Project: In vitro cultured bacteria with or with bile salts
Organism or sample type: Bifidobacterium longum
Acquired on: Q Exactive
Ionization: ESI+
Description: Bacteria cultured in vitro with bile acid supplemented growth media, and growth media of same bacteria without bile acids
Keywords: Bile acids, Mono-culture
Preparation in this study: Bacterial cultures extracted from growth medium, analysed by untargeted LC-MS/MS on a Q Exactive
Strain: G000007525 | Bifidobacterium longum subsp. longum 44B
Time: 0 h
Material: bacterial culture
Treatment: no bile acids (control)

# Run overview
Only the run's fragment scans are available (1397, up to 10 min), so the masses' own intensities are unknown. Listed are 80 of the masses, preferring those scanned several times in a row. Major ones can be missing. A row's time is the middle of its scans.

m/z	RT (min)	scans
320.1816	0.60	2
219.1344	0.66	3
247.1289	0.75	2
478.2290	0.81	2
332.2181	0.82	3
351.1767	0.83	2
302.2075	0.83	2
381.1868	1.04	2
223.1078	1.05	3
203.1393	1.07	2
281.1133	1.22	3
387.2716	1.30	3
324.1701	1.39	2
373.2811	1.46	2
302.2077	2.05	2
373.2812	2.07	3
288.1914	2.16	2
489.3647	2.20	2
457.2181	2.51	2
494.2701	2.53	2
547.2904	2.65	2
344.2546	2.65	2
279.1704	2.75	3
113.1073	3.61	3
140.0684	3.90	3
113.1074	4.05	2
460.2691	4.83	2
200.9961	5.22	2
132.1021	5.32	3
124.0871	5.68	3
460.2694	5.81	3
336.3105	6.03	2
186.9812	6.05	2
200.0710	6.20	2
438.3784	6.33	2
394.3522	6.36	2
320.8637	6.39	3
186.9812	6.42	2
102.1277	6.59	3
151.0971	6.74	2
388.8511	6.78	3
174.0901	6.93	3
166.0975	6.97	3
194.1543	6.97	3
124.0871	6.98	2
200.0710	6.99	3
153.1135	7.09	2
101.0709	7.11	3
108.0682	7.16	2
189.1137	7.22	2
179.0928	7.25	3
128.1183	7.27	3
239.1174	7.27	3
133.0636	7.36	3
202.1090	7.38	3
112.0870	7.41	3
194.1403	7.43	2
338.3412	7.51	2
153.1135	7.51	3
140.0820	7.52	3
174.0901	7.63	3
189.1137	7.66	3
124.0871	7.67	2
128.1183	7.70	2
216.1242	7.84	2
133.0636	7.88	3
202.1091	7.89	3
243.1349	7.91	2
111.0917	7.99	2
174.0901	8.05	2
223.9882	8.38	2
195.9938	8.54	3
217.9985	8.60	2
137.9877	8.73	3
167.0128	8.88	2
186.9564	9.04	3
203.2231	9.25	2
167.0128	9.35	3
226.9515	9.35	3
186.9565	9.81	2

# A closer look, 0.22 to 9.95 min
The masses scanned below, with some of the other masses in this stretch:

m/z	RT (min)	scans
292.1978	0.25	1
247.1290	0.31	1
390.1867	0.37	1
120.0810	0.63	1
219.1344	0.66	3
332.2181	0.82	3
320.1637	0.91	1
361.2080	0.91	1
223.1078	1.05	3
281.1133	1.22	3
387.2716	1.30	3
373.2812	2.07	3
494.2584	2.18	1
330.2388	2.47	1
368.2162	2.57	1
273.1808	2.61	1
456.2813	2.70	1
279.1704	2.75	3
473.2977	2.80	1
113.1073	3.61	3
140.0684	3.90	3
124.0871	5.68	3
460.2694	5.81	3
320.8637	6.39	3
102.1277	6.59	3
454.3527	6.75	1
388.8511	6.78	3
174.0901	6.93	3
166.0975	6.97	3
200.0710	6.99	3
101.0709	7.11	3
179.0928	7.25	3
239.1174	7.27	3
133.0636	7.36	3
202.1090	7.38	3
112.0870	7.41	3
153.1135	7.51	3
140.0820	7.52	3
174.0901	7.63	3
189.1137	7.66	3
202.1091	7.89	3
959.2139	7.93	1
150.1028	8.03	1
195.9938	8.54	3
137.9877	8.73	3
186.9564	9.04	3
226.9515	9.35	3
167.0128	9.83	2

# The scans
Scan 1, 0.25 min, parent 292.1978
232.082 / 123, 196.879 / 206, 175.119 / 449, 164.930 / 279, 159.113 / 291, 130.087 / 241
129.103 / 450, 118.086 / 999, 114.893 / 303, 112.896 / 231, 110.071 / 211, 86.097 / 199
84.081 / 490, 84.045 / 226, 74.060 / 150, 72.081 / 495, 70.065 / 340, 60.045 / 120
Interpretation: The ion is C11H26N5O4+. This ion alone may not settle the call.
Peak formulas, by exact mass: 175.119 C6H15N4O2+; 159.113 C7H15N2O2+; 130.087 C6H12NO2+; 129.103 C6H13N2O+; 118.086 C5H12NO2+; 110.071 C5H8N3+; 86.097 C5H12N+; 84.081 C5H10N+; 84.045 C4H6NO+; 74.060 C3H8NO+; 72.081 C4H10N+; 70.065 C4H8N+; 60.045 C2H6NO+

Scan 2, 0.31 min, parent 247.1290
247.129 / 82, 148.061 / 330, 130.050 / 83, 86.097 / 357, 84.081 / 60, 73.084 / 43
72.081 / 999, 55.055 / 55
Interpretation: Level 3: C10H18N2O5 | [M+H]+ | Val-Glu or isomer | CC(C)C(N)C(=O)NC(CCC(=O)O)C(=O)O.
Peak formulas, by exact mass: 247.129 C10H19N2O5+ (precursor); 148.061 C5H10NO4+ (C5H9NO lost); 130.050 C5H8NO3+; 72.081 C4H10N+; 55.055 C4H7+

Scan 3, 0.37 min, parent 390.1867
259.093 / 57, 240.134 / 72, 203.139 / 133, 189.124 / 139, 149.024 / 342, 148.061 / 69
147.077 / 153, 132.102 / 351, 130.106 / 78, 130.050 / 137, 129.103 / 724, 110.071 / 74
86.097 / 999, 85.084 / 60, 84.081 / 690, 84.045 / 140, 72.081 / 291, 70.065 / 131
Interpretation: C16H28N3O8+; most likely C16H27N3O8 as [M+H]+. No structure assigned.
Peak formulas, by exact mass: 259.093 C10H15N2O6+; 240.134 C11H18N3O3+; 203.139 C9H19N2O3+; 189.124 C8H17N2O3+; 149.024 C8H5O3+; 148.061 C5H10NO4+; 147.077 C5H11N2O3+; 132.102 C6H14NO2+; 130.050 C5H8NO3+; 129.103 C6H13N2O+; 110.071 C5H8N3+; 86.097 C5H12N+; 84.081 C5H10N+; 84.045 C4H6NO+; 72.081 C4H10N+; 70.065 C4H8N+

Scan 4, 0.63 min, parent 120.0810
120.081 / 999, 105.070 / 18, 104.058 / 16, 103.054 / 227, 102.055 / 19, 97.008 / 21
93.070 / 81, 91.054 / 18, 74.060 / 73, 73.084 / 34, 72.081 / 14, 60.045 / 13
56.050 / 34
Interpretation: The ion is C8H10N+. May be an in-source fragment.
Peak formulas, by exact mass: 120.081 C8H10N+ (precursor); 103.054 C8H7+ (NH3 lost); 93.070 C7H9+ (HCN lost); 91.054 C7H7+ (CH3N lost); 56.050 C3H6N+ (C5H4 lost)

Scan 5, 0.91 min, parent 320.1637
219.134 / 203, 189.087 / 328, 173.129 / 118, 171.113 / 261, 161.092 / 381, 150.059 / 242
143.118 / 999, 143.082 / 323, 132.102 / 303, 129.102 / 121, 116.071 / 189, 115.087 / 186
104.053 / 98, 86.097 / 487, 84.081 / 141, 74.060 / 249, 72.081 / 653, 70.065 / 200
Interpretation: C13H26N3O4S+; most likely C13H25N3O4S as [M+H]+. No structure assigned.
Peak formulas, by exact mass: 219.134 C9H19N2O4+; 189.087 C7H13N2O4+; 173.129 C8H17N2O2+; 171.113 C8H15N2O2+; 161.092 C6H13N2O3+; 150.059 C5H12NO2S+; 143.118 C7H15N2O+; 143.082 C6H11N2O2+; 132.102 C6H14NO2+; 129.102 C6H13N2O+; 116.071 C5H10NO2+; 115.087 C5H11N2O+; 104.053 C4H10NS+; 86.097 C5H12N+; 84.081 C5H10N+; 74.060 C3H8NO+; 72.081 C4H10N+; 70.065 C4H8N+

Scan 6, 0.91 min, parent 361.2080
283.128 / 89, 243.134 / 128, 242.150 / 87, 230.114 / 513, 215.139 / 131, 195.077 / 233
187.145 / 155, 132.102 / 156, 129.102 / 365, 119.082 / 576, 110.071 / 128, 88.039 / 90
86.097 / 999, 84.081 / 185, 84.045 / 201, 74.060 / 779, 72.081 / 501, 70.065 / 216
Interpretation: C15H29N4O6+; most likely C15H28N4O6 as [M+H]+. No structure assigned.
Peak formulas, by exact mass: 283.128 C13H19N2O5+; 243.134 C11H19N2O4+; 242.150 C11H20N3O3+; 230.114 C9H16N3O4+; 215.139 C10H19N2O3+; 195.077 C9H11N2O3+; 187.145 C9H19N2O2+; 132.102 C6H14NO2+; 129.102 C6H13N2O+; 119.082 C4H11N2O2+; 110.071 C5H8N3+; 88.039 C3H6NO2+; 86.097 C5H12N+; 84.081 C5H10N+; 84.045 C4H6NO+; 74.060 C3H8NO+; 72.081 C4H10N+; 70.065 C4H8N+

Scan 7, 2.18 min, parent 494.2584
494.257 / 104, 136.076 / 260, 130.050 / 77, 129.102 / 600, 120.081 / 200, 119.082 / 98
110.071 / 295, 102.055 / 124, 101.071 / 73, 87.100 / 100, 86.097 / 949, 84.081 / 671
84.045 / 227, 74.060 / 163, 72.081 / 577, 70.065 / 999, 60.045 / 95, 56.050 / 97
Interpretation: C21H37N5NaO7+; most likely C21H37N5O7 as [M+Na]+. No structure assigned. This ion alone may not settle the call.
Peak formulas, by exact mass: 494.257 C21H37N5NaO7+ (precursor); 136.076 C8H10NO+; 130.050 C5H8NO3+; 129.102 C6H13N2O+; 120.081 C8H10N+; 119.082 C4H11N2O2+; 110.071 C5H8N3+; 102.055 C4H8NO2+; 101.071 C4H9N2O+; 86.097 C5H12N+; 84.081 C5H10N+; 84.045 C4H6NO+; 74.060 C3H8NO+; 72.081 C4H10N+; 70.065 C4H8N+; 60.045 C2H6NO+; 56.050 C3H6N+

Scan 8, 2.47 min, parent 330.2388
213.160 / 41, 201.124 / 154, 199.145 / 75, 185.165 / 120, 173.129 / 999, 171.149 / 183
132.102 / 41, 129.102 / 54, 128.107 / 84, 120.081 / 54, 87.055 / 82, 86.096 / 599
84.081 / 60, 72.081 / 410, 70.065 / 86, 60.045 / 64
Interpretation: C16H32N3O4+; most likely C16H31N3O4 as [M+H]+. No structure assigned.
Peak formulas, by exact mass: 213.160 C11H21N2O2+; 201.124 C9H17N2O3+; 199.145 C10H19N2O2+; 185.165 C10H21N2O+; 173.129 C8H17N2O2+; 171.149 C9H19N2O+; 132.102 C6H14NO2+; 129.102 C6H13N2O+; 128.107 C7H14NO+; 120.081 C8H10N+; 87.055 C3H7N2O+; 86.096 C5H12N+; 84.081 C5H10N+; 72.081 C4H10N+; 70.065 C4H8N+; 60.045 C2H6NO+

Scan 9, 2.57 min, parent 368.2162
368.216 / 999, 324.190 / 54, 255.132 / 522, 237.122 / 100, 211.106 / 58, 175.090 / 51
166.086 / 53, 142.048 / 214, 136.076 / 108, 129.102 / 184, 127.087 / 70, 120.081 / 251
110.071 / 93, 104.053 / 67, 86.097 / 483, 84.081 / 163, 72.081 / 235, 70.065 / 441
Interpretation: C16H31N3NaO5+; most likely C16H31N3O5 as [M+Na]+. No structure assigned.
Peak formulas, by exact mass: 368.216 C16H31N3NaO5+ (precursor); 324.190 C14H27N3NaO4+ (C2H4O lost); 255.132 C10H20N2NaO4+; 237.122 C10H18N2NaO3+; 211.106 C8H16N2NaO3+; 166.086 C9H12NO2+; 142.048 C4H9NNaO3+; 136.076 C8H10NO+; 129.102 C6H13N2O+; 127.087 C6H11N2O+; 120.081 C8H10N+; 110.071 C5H8N3+; 86.097 C5H12N+; 84.081 C5H10N+; 72.081 C4H10N+; 70.065 C4H8N+

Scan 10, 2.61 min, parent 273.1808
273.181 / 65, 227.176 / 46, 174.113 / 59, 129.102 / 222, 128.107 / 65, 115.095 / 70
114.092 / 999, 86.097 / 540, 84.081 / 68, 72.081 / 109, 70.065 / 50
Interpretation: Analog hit: Pro-ile | CCC(C)C(NC(=O)C1CCCN1)C(=O)O | [M+H]+ | delta +44.0262 | +C2H4O. Ion C13H25N2O4+, neutral C13H24N2O4. The scaffold is a hypothesis.
Peak formulas, by exact mass: 273.181 C13H25N2O4+ (precursor); 227.176 C12H23N2O2+ (CH2O2 lost); 129.102 C6H13N2O+; 128.107 C7H14NO+; 114.092 C6H12NO+; 86.097 C5H12N+; 84.081 C5H10N+; 72.081 C4H10N+; 70.065 C4H8N+

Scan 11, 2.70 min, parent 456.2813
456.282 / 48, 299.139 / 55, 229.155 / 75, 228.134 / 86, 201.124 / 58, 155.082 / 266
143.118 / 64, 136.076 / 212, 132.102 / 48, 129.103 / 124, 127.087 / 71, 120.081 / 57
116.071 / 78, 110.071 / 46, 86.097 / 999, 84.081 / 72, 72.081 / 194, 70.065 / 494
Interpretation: C21H38N5O6+; most likely C21H37N5O6 as [M+H]+. No structure assigned.
Peak formulas, by exact mass: 456.282 C21H38N5O6+ (precursor); 229.155 C11H21N2O3+; 228.134 C10H18N3O3+; 201.124 C9H17N2O3+; 155.082 C7H11N2O2+; 143.118 C7H15N2O+; 136.076 C8H10NO+; 132.102 C6H14NO2+; 129.103 C6H13N2O+; 127.087 C6H11N2O+; 120.081 C8H10N+; 116.071 C5H10NO2+; 110.071 C5H8N3+; 86.097 C5H12N+; 84.081 C5H10N+; 72.081 C4H10N+; 70.065 C4H8N+

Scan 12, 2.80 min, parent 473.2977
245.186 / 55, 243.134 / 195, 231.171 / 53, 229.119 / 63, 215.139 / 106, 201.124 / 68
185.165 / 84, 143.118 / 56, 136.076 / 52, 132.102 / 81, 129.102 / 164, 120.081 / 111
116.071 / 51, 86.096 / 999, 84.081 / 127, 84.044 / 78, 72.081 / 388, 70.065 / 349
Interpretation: The ion is C22H41N4O7+.
Peak formulas, by exact mass: 245.186 C12H25N2O3+; 243.134 C11H19N2O4+; 231.171 C11H23N2O3+; 229.119 C10H17N2O4+; 215.139 C10H19N2O3+; 201.124 C9H17N2O3+; 185.165 C10H21N2O+; 143.118 C7H15N2O+; 136.076 C8H10NO+; 132.102 C6H14NO2+; 129.102 C6H13N2O+; 120.081 C8H10N+; 116.071 C5H10NO2+; 86.096 C5H12N+; 84.081 C5H10N+; 84.044 C4H6NO+; 72.081 C4H10N+; 70.065 C4H8N+

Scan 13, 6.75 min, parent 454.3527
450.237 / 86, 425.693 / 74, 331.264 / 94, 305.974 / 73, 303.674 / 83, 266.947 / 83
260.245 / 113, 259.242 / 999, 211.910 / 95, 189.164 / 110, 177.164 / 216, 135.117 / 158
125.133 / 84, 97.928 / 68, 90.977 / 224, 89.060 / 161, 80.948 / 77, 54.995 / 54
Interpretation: C26H48NO5+; most likely C26H44O5 as [M+NH4]+. No structure assigned. Likely class: Prenol lipids. This scan alone may not settle the call.
Peak formulas, by exact mass: 259.242 C19H31+; 189.164 C14H21+; 177.164 C13H21+; 135.117 C10H15+; 125.133 C9H17+
Candidates for C26H44O5 [M+NH4]+, with the chance of each: CC(C)C1=CC2CCC3C(C)(C(=O)OCCOCCOCCO)CCCC3(C)C2CC1 (in silico) (10%); something else (90%)

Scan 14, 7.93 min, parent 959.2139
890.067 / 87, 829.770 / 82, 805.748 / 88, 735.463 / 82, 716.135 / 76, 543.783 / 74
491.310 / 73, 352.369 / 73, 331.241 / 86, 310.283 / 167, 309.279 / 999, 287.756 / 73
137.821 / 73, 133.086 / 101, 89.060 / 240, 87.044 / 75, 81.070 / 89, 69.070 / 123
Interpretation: Low-mass fragments fit 133.086 C6H13O3+, 89.060 C4H9O2+, 87.044 C4H7O2+, 81.070 C6H9+, 69.070 C5H9+. Commonly read as 89.060 (polyethylene glycol unit), though other structures fit.

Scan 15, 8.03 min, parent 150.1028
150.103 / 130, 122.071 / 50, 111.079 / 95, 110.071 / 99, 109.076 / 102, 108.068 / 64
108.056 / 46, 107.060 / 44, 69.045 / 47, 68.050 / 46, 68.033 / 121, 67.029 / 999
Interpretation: Best ion formula, uncertain: C8H12N3+. May be an in-source fragment.
Peak formulas, by exact mass: 150.103 C8H12N3+ (precursor); 122.071 C6H8N3+ (C2H4 lost); 110.071 C5H8N3+ (C3H4 lost); 109.076 C6H9N2+ (C2H3N lost); 108.056 C5H6N3+ (C3H6 lost); 107.060 C6H7N2+ (C2H5N lost); 69.045 C3H5N2+ (C5H7N lost); 68.050 C4H6N+ (C4H6N2 lost); 67.029 C3H3N2+ (C5H9N lost)

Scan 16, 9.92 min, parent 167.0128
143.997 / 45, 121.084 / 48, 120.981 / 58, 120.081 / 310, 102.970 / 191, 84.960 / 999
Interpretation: Reads as calcium adduct ion (CaC5H7N2O2+).

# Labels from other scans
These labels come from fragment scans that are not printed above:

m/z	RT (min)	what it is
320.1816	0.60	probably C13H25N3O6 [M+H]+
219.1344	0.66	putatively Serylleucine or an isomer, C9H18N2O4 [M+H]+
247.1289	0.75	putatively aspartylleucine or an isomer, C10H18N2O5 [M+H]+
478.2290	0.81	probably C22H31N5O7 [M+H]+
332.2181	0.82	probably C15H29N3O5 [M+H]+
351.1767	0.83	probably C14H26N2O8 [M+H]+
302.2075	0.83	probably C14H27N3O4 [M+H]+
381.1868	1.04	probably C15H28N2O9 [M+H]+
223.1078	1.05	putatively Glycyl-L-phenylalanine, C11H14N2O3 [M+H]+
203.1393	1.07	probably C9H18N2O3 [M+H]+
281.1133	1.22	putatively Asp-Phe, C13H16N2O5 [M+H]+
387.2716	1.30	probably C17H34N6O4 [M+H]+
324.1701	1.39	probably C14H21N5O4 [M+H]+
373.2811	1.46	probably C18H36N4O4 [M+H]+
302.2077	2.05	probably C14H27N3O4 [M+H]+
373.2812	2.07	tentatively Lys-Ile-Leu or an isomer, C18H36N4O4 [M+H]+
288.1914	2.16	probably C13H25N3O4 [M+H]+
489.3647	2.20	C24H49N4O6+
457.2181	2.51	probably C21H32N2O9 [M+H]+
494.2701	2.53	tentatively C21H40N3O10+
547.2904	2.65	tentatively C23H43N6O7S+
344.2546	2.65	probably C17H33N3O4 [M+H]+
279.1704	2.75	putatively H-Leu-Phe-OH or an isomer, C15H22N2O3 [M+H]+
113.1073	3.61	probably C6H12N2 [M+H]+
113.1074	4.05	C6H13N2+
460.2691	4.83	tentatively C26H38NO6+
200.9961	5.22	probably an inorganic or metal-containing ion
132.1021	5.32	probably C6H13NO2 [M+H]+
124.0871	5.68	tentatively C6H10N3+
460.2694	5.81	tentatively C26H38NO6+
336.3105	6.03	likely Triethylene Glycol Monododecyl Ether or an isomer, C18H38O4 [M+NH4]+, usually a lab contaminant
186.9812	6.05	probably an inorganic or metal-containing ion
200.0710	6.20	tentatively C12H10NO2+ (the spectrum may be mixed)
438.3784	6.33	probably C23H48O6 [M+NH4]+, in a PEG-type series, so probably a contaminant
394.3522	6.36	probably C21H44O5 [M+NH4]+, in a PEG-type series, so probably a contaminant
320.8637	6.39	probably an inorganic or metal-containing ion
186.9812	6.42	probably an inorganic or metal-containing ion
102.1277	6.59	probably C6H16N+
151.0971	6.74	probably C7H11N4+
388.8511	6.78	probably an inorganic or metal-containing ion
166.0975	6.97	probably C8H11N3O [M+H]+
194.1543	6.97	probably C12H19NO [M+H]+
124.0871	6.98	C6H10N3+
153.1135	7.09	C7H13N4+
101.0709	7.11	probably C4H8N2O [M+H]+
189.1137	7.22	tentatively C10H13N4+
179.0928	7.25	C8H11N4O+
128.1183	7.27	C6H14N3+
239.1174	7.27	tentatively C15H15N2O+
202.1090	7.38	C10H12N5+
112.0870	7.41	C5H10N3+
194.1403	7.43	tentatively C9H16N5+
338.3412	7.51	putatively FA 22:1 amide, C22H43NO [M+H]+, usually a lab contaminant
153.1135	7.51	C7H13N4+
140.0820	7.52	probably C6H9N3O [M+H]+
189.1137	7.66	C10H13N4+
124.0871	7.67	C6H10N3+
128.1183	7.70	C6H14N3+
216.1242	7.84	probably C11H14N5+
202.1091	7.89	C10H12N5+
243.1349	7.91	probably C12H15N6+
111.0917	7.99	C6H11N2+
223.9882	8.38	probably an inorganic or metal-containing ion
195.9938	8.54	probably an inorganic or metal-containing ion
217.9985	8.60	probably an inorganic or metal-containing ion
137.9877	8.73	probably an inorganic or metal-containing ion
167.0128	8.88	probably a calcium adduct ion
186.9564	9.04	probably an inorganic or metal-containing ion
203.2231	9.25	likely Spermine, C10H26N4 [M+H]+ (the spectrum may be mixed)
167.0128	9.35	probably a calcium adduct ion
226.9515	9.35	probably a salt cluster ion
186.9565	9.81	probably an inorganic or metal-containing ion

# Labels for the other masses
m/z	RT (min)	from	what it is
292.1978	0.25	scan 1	probably C11H26N5O4+
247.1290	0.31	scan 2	tentatively Val-Glu or an isomer, C10H18N2O5 [M+H]+
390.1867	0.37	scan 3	probably C16H27N3O8 [M+H]+
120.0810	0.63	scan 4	C8H10N+
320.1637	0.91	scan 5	probably C13H25N3O4S [M+H]+
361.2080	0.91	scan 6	probably C15H28N4O6 [M+H]+
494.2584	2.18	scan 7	probably C21H37N5O7 [M+Na]+
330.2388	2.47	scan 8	probably C16H31N3O4 [M+H]+
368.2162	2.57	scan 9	probably C16H31N3O5 [M+Na]+
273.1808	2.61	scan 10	probably C13H24N2O4 [M+H]+
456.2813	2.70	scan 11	probably C21H37N5O6 [M+H]+
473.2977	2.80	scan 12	C22H41N4O7+
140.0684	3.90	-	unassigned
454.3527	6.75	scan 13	probably C26H44O5 [M+NH4]+
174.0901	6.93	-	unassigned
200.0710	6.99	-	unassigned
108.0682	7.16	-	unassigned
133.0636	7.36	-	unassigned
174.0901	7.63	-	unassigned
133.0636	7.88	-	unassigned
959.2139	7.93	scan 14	unassigned
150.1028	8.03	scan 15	tentatively C8H12N3+
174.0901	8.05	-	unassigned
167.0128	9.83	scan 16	probably a calcium adduct ion